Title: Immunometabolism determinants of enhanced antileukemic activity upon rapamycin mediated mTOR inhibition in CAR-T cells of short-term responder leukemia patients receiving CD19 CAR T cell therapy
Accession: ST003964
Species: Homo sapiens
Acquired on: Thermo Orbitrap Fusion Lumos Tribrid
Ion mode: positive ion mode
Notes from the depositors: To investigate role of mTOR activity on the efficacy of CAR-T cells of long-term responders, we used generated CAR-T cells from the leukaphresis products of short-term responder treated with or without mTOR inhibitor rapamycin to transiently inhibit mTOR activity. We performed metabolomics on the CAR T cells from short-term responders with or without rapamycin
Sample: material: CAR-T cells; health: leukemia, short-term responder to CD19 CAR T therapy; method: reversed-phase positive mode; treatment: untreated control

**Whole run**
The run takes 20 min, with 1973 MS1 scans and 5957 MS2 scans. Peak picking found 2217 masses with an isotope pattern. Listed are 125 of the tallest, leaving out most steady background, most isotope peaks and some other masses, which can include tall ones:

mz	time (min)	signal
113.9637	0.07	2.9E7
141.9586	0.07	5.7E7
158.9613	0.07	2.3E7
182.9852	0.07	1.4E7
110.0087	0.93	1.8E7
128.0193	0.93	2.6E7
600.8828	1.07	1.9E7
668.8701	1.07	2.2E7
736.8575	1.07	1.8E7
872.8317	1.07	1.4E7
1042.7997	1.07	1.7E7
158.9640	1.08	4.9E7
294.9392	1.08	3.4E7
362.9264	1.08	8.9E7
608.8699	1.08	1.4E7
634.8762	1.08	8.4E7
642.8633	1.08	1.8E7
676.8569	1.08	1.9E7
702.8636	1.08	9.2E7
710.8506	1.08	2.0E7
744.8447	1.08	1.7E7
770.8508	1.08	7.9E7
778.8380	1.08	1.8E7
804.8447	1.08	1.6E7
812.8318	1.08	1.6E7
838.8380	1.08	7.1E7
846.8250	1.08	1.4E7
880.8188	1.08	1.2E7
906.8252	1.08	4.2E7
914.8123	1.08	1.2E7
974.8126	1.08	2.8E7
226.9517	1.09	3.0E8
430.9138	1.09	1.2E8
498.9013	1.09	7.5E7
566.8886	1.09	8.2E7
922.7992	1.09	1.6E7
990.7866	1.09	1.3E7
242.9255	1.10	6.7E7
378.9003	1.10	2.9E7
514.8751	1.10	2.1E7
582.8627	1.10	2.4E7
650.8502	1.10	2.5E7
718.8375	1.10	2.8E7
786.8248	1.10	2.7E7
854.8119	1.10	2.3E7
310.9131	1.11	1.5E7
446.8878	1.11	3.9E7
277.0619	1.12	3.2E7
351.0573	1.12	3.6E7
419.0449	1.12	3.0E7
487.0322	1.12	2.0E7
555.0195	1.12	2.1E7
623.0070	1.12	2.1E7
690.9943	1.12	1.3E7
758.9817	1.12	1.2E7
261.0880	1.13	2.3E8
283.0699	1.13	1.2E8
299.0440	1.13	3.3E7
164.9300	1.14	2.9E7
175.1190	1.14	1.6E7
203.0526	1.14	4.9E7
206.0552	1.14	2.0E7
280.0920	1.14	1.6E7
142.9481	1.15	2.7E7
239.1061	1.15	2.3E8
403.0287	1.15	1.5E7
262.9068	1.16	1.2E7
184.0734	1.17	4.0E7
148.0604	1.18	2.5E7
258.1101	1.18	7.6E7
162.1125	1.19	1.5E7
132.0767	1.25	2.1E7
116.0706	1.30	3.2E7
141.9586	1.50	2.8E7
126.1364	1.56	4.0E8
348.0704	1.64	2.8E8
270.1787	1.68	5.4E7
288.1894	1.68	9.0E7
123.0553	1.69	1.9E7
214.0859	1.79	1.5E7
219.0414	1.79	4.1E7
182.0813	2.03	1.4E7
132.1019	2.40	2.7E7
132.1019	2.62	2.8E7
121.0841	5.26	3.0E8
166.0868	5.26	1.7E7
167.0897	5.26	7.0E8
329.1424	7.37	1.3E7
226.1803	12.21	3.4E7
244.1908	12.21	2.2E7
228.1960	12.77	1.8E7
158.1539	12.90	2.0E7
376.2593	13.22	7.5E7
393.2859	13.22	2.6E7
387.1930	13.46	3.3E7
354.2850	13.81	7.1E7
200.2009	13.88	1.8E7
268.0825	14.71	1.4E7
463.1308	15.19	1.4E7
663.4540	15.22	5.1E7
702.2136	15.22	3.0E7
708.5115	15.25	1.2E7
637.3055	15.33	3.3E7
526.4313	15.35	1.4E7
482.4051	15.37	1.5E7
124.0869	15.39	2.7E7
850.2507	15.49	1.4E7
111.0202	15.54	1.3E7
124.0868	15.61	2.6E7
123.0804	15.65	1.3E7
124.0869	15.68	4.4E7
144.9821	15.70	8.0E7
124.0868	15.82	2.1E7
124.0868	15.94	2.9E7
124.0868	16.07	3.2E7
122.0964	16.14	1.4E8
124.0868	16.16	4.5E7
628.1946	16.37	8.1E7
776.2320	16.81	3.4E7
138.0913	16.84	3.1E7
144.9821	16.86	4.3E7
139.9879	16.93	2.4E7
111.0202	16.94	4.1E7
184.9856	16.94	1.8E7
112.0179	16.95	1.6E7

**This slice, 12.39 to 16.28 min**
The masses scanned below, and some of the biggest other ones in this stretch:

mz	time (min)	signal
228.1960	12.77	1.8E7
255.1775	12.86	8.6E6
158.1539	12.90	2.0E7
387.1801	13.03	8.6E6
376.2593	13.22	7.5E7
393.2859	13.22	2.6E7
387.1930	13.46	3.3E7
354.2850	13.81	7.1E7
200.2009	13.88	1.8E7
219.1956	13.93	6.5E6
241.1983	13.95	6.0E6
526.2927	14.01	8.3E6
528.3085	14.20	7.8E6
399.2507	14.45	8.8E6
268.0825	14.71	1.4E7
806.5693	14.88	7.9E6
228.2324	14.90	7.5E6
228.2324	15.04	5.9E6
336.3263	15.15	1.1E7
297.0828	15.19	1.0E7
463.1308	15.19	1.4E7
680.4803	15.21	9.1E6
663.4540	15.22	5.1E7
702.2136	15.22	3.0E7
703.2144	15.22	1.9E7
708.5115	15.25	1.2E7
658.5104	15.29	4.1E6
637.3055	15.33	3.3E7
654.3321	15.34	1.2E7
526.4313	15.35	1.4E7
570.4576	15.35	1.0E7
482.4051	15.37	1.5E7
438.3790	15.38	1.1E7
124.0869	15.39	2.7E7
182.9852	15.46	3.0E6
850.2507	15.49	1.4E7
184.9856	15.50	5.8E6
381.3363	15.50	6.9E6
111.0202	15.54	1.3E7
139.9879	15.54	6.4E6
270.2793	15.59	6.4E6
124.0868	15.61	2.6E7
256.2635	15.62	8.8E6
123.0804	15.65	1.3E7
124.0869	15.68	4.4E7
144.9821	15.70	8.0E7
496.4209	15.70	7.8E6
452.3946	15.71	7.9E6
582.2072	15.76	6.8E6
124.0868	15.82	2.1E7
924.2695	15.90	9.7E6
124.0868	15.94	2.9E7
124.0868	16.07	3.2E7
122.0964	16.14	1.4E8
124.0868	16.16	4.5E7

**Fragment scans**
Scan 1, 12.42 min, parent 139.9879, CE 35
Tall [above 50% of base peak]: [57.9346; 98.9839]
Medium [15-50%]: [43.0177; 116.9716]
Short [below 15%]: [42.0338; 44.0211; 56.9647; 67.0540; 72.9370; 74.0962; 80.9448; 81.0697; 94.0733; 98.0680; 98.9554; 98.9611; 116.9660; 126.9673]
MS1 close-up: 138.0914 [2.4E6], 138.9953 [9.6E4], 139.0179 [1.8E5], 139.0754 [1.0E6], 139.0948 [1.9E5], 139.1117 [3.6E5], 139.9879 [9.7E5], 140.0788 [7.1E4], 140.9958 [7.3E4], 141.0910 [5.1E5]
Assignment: Reads as inorganic or metal-containing ion. A better scan would help confirm this. Estimated probability 0.78.

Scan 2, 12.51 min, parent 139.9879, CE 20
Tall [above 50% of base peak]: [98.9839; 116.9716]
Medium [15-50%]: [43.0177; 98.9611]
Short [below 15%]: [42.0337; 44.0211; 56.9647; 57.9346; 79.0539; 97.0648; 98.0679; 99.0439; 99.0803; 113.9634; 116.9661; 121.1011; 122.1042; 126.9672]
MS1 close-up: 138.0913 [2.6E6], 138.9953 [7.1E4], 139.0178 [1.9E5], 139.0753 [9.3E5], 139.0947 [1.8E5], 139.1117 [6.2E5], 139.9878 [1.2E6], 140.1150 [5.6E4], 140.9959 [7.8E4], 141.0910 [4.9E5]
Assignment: Reads as inorganic or metal-containing ion. Estimated probability 0.80.

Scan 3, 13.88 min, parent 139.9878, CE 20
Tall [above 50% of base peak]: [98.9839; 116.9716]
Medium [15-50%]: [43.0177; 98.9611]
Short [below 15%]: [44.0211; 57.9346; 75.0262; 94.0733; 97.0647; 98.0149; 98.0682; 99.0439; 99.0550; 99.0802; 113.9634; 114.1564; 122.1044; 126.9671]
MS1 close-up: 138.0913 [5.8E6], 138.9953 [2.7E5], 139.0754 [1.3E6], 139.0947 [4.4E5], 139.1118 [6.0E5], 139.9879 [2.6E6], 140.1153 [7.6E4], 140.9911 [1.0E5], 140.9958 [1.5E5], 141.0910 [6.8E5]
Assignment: Reads as inorganic or metal-containing ion. Estimated probability 0.80.

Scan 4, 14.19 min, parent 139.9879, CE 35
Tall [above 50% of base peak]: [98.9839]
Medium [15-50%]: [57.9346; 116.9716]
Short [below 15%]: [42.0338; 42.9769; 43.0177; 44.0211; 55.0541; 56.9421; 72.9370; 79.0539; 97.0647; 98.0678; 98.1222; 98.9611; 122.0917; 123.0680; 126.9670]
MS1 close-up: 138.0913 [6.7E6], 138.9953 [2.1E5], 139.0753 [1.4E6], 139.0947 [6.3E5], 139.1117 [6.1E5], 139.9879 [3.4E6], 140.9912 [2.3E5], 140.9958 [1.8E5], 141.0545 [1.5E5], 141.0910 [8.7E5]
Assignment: Reads as inorganic or metal-containing ion. A better scan would help confirm this. Estimated probability 0.78.

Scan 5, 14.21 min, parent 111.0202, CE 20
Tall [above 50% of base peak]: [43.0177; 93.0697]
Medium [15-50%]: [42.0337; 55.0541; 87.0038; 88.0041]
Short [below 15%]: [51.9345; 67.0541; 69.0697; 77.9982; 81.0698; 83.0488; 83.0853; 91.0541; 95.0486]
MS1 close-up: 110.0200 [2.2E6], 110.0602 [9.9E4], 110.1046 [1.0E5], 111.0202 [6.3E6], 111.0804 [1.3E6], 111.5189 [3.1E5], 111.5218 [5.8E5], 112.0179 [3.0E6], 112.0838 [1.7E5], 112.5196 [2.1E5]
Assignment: Fragments with one fitting formula: 43.0177 C2H3O+. Formula: undetermined. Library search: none.

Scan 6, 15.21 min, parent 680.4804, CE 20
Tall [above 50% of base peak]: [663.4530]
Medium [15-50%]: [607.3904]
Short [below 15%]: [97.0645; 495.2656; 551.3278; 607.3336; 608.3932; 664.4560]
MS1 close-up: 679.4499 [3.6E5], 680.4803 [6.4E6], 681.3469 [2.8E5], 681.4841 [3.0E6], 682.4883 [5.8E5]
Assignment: Likely Tris(2,4-di-tert-butylphenyl)phosphate, CC(C)(C)c1ccc(OP(=O)(Oc2ccc(C(C)(C)C)cc2C(C)(C)C)Oc2ccc(C(C)(C)C)cc2C(C)(C)C)c(C(C)(C)C)c1 (C42H63O4P, [M+NH4]+). Another ion of the same compound would help confirm this. Estimated probability 0.76.
Peak formulas, by exact mass:
- m/z 551.3278 C34H48O4P+
- m/z 607.3904 C38H56O4P+ (loss of C4H11N)
- m/z 663.4530 C42H64O4P+ (loss of NH3)

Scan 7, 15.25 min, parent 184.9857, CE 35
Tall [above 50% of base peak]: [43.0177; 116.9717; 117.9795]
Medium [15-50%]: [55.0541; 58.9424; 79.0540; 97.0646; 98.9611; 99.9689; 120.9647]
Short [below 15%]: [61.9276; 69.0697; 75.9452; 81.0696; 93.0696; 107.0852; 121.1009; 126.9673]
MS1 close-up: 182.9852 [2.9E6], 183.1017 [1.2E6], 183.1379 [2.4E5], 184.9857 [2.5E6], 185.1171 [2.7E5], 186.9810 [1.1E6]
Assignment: Reads as inorganic or metal-containing ion. Estimated probability 0.80.

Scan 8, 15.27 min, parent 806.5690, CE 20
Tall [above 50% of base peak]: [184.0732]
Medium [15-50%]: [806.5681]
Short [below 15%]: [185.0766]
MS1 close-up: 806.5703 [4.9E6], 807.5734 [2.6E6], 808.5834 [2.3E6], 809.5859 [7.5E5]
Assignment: Lipid PC 38:6 (C46H80NO8P, [M+H]+); chains and positions are not fixed. A better scan would help confirm this. Estimated probability 0.92.
Peak formulas, by exact mass:
- m/z 184.0732 C5H15NO4P+
- m/z 806.5681 C46H81NO8P+ precursor

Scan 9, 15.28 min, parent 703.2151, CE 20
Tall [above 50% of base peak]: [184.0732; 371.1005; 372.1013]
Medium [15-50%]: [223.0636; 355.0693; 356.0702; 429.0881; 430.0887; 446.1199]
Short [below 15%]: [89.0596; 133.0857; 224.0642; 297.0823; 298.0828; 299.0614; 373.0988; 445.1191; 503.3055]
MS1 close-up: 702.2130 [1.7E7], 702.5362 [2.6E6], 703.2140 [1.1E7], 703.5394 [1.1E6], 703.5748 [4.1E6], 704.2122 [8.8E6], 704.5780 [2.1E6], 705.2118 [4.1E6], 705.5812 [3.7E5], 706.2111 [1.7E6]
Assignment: Fragments with one fitting formula: 133.0857 C6H13O3+, 89.0596 C4H9O2+. Formula: undetermined. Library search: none.

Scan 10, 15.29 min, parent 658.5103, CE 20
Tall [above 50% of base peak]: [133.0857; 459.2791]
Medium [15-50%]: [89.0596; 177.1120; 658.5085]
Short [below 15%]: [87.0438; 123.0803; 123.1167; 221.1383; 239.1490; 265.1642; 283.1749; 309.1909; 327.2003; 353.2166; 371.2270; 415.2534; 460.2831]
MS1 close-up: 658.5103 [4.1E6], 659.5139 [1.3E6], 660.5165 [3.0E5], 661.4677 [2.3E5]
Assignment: Likely formula C33H68O11 ([M+NH4]+, ion C33H72NO11+). Estimated probability 0.90. Class: Organooxygen compounds.
Peak formulas, by exact mass:
- m/z 89.0596 C4H9O2+
- m/z 133.0857 C6H13O3+
- m/z 177.1120 C8H17O4+
- m/z 221.1383 C10H21O5+
- m/z 265.1642 C12H25O6+
- m/z 371.2270 C16H35O9+
- m/z 415.2534 C18H39O10+
- m/z 459.2791 C20H43O11+
- m/z 658.5085 C33H72NO11+ precursor
Structure candidates for C33H68O11 [M+NH4]+, most likely first:
- 0.13 CCCCCCCCCCCC(C)OCCOCCOCCOCCOCCOCCOCCOCCOCCOCCO
- 0.11 C13-Alcohol-10-ethoxylate, CCCCCCCCCCCCCOCCOCCOCCOCCOCCOCCOCCOCCOCCOCCO
- 0.76 something else

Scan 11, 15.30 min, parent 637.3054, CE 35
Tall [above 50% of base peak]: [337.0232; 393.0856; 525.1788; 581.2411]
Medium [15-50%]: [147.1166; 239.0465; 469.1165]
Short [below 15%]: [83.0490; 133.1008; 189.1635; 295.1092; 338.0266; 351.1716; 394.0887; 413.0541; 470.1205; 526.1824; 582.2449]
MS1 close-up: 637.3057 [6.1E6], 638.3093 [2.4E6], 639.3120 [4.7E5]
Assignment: Best ion formula, uncertain: C33H51O8P2+. Estimated probability 0.58.
Peak formulas, by exact mass:
- m/z 83.0490 C5H7O+
- m/z 147.1166 C11H15+
- m/z 189.1635 C14H21+
- m/z 239.0465 C11H12O4P+
- m/z 295.1092 C15H20O4P+
- m/z 337.0232 C11H15O8P2+
- m/z 393.0856 C15H23O8P2+
- m/z 469.1165 C21H27O8P2+
- m/z 525.1788 C25H35O8P2+
- m/z 581.2411 C29H43O8P2+ (loss of C4H8)
Structure candidates for C33H50O8P2 [M+H]+, most likely first:
- 0.47 CC(C)(C)c1ccc(OP2(=O)OCC3(CO2)COP(=O)(Oc2ccc(C(C)(C)C)cc2C(C)(C)C)OC3)c(C(C)(C)C)c1
- 0.53 something else

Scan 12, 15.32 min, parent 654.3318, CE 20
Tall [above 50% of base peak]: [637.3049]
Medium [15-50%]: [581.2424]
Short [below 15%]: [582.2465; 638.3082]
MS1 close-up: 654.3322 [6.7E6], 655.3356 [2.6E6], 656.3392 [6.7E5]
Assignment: Best ion formula, uncertain: C33H54NO8P2+. The call may need more than this one scan. Estimated probability 0.63.
Peak formulas, by exact mass:
- m/z 581.2424 C29H43O8P2+ (loss of C4H11N)
- m/z 637.3049 C33H51O8P2+ (loss of NH3)
Structure candidates for C33H50O8P2 [M+NH4]+, most likely first:
- 0.30 CC(C)(C)c1ccc(OP2(=O)OCC3(CO2)COP(=O)(Oc2ccc(C(C)(C)C)cc2C(C)(C)C)OC3)c(C(C)(C)C)c1
- 0.70 something else

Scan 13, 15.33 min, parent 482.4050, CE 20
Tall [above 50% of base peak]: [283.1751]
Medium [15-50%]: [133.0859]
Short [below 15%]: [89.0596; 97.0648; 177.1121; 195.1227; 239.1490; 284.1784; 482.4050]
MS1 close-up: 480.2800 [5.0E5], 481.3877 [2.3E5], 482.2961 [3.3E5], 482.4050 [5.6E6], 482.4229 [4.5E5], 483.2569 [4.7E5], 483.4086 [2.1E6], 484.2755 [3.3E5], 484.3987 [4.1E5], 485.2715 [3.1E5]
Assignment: Likely formula C25H52O7 ([M+NH4]+, ion C25H56NO7+). Estimated probability 0.86.
Peak formulas, by exact mass:
- m/z 283.1751 C12H27O7+
- m/z 482.4050 C25H56NO7+ precursor
Structure candidates for C25H52O7 [M+NH4]+, most likely first:
- 0.24 CCCCCCCCCCCCCOCCOCCOCCOCCOCCOCCO
- 0.08 CCCCCCCCCCCC(C)OCCOCCOCCOCCOCCOCCO (in silico)
- 0.68 something else

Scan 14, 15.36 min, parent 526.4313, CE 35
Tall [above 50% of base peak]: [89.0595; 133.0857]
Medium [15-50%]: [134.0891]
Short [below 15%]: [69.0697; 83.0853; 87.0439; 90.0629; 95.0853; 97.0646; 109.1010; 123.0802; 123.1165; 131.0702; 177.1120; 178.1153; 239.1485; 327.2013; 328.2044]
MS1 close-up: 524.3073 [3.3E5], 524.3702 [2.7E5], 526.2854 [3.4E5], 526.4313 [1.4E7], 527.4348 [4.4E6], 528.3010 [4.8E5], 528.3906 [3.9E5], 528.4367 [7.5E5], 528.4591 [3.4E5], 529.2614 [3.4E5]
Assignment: Likely formula C27H56O8 ([M+NH4]+, ion C27H60NO8+). Estimated probability 0.89. Class: Organooxygen compounds.
Peak formulas, by exact mass:
- m/z 123.0802 C8H11O+
Structure candidates for C27H56O8 [M+NH4]+, most likely first:
- 0.18 CCCCCCCCCCCCCOCCOCCOCCOCCOCCOCCOCCO
- 0.06 CCCCCCCCCCCC(C)OCCOCCOCCOCCOCCOCCOCCO (in silico)
- 0.76 something else

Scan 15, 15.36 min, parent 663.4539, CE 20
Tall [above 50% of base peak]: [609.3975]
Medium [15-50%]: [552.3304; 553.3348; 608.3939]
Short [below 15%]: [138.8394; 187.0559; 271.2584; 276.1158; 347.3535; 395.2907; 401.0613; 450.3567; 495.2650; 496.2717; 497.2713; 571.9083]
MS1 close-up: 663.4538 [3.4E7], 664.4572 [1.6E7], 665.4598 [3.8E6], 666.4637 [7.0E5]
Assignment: Comes out with scan 6, and together they fit one molecule, C42H63O4P, as [M+NH4]+ there and [M+H]+ here. So this ion is probably C42H64O4P+.

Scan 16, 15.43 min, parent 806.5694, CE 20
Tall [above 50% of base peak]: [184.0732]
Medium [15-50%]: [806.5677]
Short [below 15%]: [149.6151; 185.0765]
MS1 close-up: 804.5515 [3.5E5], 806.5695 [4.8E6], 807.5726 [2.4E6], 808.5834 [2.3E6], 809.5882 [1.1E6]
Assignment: Lipid PC 38:6 (C46H80NO8P, [M+H]+); chains and positions are not fixed. A better scan would help confirm this. Estimated probability 0.92.
Peak formulas, by exact mass:
- m/z 184.0732 C5H15NO4P+
- m/z 806.5677 C46H81NO8P+ precursor

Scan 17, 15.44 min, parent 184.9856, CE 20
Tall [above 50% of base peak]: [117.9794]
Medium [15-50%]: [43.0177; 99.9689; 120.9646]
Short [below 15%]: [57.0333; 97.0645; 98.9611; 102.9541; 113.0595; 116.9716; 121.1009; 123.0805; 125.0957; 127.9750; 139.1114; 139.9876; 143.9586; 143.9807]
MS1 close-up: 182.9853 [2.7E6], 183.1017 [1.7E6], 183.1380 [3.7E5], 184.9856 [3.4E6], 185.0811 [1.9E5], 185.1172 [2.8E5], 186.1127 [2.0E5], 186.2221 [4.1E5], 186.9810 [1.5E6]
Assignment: Reads as inorganic or metal-containing ion. A better scan would help confirm this. Estimated probability 0.78.

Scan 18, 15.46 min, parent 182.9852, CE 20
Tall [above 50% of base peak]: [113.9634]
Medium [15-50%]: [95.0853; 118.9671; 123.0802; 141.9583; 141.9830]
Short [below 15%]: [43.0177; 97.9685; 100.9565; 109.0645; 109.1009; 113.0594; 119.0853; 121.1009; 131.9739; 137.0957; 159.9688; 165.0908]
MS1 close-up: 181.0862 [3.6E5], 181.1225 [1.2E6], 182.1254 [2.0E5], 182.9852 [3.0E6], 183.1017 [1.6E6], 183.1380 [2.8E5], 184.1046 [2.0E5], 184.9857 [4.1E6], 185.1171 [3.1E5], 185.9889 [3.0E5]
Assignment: Reads as inorganic or metal-containing ion. Estimated probability 0.80.

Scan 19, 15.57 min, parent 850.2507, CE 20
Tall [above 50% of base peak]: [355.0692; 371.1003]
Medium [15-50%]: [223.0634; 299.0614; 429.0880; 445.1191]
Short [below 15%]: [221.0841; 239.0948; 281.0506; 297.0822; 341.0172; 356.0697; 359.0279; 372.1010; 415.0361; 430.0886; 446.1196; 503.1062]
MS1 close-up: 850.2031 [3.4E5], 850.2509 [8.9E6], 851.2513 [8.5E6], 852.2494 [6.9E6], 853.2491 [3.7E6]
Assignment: Reads as siloxane background ion. Estimated probability 0.95.

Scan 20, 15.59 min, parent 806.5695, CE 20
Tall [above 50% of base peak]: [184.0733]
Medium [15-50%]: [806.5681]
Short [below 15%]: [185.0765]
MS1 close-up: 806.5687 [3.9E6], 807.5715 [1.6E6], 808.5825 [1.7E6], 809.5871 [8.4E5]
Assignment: Lipid PC 38:6 (C46H80NO8P, [M+H]+); chains and positions are not fixed. A better scan would help confirm this. Estimated probability 0.92.
Peak formulas, by exact mass:
- m/z 184.0733 C5H15NO4P+
- m/z 806.5681 C46H81NO8P+ precursor

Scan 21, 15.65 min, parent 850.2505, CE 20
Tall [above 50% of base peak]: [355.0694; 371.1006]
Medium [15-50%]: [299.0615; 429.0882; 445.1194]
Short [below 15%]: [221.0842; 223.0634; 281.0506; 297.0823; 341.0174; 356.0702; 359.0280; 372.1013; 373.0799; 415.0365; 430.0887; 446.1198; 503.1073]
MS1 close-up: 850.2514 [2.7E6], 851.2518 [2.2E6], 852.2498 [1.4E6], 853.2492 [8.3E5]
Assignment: Reads as siloxane background ion. Estimated probability 0.95.

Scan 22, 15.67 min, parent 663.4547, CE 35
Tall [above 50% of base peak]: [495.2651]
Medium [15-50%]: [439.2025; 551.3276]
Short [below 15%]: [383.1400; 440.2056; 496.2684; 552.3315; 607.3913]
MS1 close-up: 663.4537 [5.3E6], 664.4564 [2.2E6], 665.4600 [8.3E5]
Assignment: This mass peaks at the same time as that of scan 6, and together they fit one molecule, C42H63O4P, as [M+NH4]+ there and [M+H]+ here. Likely Tris(2,4-di-tert-butylphenyl)phosphate, CC(C)(C)c1ccc(OP(=O)(Oc2ccc(C(C)(C)C)cc2C(C)(C)C)Oc2ccc(C(C)(C)C)cc2C(C)(C)C)c(C(C)(C)C)c1 (C42H63O4P, [M+H]+). Estimated probability 0.82. Class: Organic phosphoric acids and derivatives.
Peak formulas, by exact mass:
- m/z 383.1400 C22H24O4P+
- m/z 439.2025 C26H32O4P+
- m/z 495.2651 C30H40O4P+
- m/z 551.3276 C34H48O4P+
Structure candidates for C42H63O4P [M+H]+, most likely first:
- 0.82 Tris(2,4-di-tert-butylphenyl)phosphate, CC(C)(C)c1ccc(OP(=O)(Oc2ccc(C(C)(C)C)cc2C(C)(C)C)Oc2ccc(C(C)(C)C)cc2C(C)(C)C)c(C(C)(C)C)c1
- 0.18 something else

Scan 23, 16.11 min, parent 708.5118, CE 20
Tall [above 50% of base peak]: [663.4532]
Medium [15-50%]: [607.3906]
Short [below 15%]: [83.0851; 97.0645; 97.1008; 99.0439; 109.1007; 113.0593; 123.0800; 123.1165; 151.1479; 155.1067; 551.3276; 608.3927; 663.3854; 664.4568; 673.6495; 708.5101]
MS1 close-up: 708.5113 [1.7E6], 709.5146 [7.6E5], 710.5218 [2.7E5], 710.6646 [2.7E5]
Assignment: Mass differences fit C2H7N to 663.4532. Formula candidates: C44H71NO4P+ 0.40. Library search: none.

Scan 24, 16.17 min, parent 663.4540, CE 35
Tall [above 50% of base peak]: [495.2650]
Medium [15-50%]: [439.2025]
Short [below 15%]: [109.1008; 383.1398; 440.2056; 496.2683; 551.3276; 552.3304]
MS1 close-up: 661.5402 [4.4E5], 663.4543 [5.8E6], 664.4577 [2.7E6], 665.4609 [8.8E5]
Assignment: This mass peaks at the same time as that of scan 6, and together they fit one molecule, C42H63O4P, as [M+NH4]+ there and [M+H]+ here. Likely Tris(2,4-di-tert-butylphenyl)phosphate, CC(C)(C)c1ccc(OP(=O)(Oc2ccc(C(C)(C)C)cc2C(C)(C)C)Oc2ccc(C(C)(C)C)cc2C(C)(C)C)c(C(C)(C)C)c1 (C42H63O4P, [M+H]+). Estimated probability 0.82. Class: Organic phosphoric acids and derivatives.
Peak formulas, by exact mass:
- m/z 383.1398 C22H24O4P+
- m/z 439.2025 C26H32O4P+
- m/z 495.2650 C30H40O4P+
- m/z 551.3276 C34H48O4P+
Structure candidates for C42H63O4P [M+H]+, most likely first:
- 0.82 Tris(2,4-di-tert-butylphenyl)phosphate, CC(C)(C)c1ccc(OP(=O)(Oc2ccc(C(C)(C)C)cc2C(C)(C)C)Oc2ccc(C(C)(C)C)cc2C(C)(C)C)c(C(C)(C)C)c1
- 0.18 something else

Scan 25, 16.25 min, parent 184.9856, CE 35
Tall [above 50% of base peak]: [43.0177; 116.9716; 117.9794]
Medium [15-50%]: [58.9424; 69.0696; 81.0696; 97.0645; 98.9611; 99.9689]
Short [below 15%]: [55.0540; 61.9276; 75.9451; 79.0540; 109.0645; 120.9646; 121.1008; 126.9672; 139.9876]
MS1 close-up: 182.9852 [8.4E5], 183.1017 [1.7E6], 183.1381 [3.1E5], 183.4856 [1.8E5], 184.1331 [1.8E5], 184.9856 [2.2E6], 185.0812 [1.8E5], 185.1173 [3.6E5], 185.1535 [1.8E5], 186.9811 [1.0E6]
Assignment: Reads as inorganic or metal-containing ion. Estimated probability 0.80.

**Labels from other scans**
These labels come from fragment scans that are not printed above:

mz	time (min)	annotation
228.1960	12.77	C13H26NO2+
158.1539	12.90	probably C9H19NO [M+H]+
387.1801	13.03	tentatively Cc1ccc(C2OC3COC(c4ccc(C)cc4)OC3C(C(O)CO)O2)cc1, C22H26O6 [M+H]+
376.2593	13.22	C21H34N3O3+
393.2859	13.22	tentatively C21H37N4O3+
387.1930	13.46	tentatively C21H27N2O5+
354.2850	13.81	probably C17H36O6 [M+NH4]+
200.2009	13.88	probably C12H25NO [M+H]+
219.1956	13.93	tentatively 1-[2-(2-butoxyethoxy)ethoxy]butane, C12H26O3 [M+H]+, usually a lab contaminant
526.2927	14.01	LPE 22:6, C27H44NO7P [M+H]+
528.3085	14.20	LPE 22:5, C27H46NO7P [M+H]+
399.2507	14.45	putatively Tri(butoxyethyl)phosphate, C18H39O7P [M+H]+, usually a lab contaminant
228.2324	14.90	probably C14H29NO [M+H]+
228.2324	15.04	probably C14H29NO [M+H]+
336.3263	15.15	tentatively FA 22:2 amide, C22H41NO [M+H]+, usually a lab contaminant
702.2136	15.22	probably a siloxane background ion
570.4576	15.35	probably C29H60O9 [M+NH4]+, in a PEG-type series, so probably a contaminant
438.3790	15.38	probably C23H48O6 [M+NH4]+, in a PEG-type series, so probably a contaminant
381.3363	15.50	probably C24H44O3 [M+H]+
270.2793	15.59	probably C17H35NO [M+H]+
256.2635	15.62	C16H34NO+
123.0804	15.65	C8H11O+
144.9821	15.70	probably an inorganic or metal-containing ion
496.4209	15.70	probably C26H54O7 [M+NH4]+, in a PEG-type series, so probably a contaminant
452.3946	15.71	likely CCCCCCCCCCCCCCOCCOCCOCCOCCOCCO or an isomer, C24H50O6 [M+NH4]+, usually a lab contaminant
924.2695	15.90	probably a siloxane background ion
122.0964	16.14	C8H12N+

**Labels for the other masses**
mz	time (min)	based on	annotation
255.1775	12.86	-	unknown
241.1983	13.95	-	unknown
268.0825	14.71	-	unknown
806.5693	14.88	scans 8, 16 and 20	likely PC 38:6, C46H80NO8P [M+H]+
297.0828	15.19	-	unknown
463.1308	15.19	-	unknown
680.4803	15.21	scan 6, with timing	probably [M+NH4]+ of the molecule that gives 663.4540 (likely Tris(2,4-di-tert-butylphenyl)phosphate), usually a lab contaminant
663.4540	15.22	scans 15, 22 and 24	likely Tris(2,4-di-tert-butylphenyl)phosphate, C42H63O4P [M+H]+, usually a lab contaminant
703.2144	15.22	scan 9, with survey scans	probably an isotope peak of 702.2136
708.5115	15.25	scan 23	unknown
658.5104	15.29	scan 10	probably C33H68O11 [M+NH4]+
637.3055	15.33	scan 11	tentatively C33H51O8P2+
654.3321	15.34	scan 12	tentatively C33H54NO8P2+
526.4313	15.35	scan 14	probably C27H56O8 [M+NH4]+, in a PEG-type series, so probably a contaminant
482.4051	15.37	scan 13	probably C25H52O7 [M+NH4]+, in a PEG-type series, so probably a contaminant
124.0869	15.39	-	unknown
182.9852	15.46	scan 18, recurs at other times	probably an inorganic or metal-containing ion (perhaps background, or a peak's tail)
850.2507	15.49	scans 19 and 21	probably a siloxane background ion
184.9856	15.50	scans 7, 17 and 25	probably an inorganic or metal-containing ion
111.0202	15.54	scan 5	unknown
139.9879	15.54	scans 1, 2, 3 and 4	probably an inorganic or metal-containing ion
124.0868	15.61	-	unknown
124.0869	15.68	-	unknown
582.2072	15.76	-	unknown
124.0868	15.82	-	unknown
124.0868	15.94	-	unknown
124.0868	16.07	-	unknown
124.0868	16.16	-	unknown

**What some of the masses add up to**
- At 15.22 min, 2 masses probably come from one molecule, likely Tris(2,4-di-tert-butylphenyl)phosphate (C42H63O4P), usually a lab contaminant: 663.4540 [M+H]+ and 680.4803 [M+NH4]+.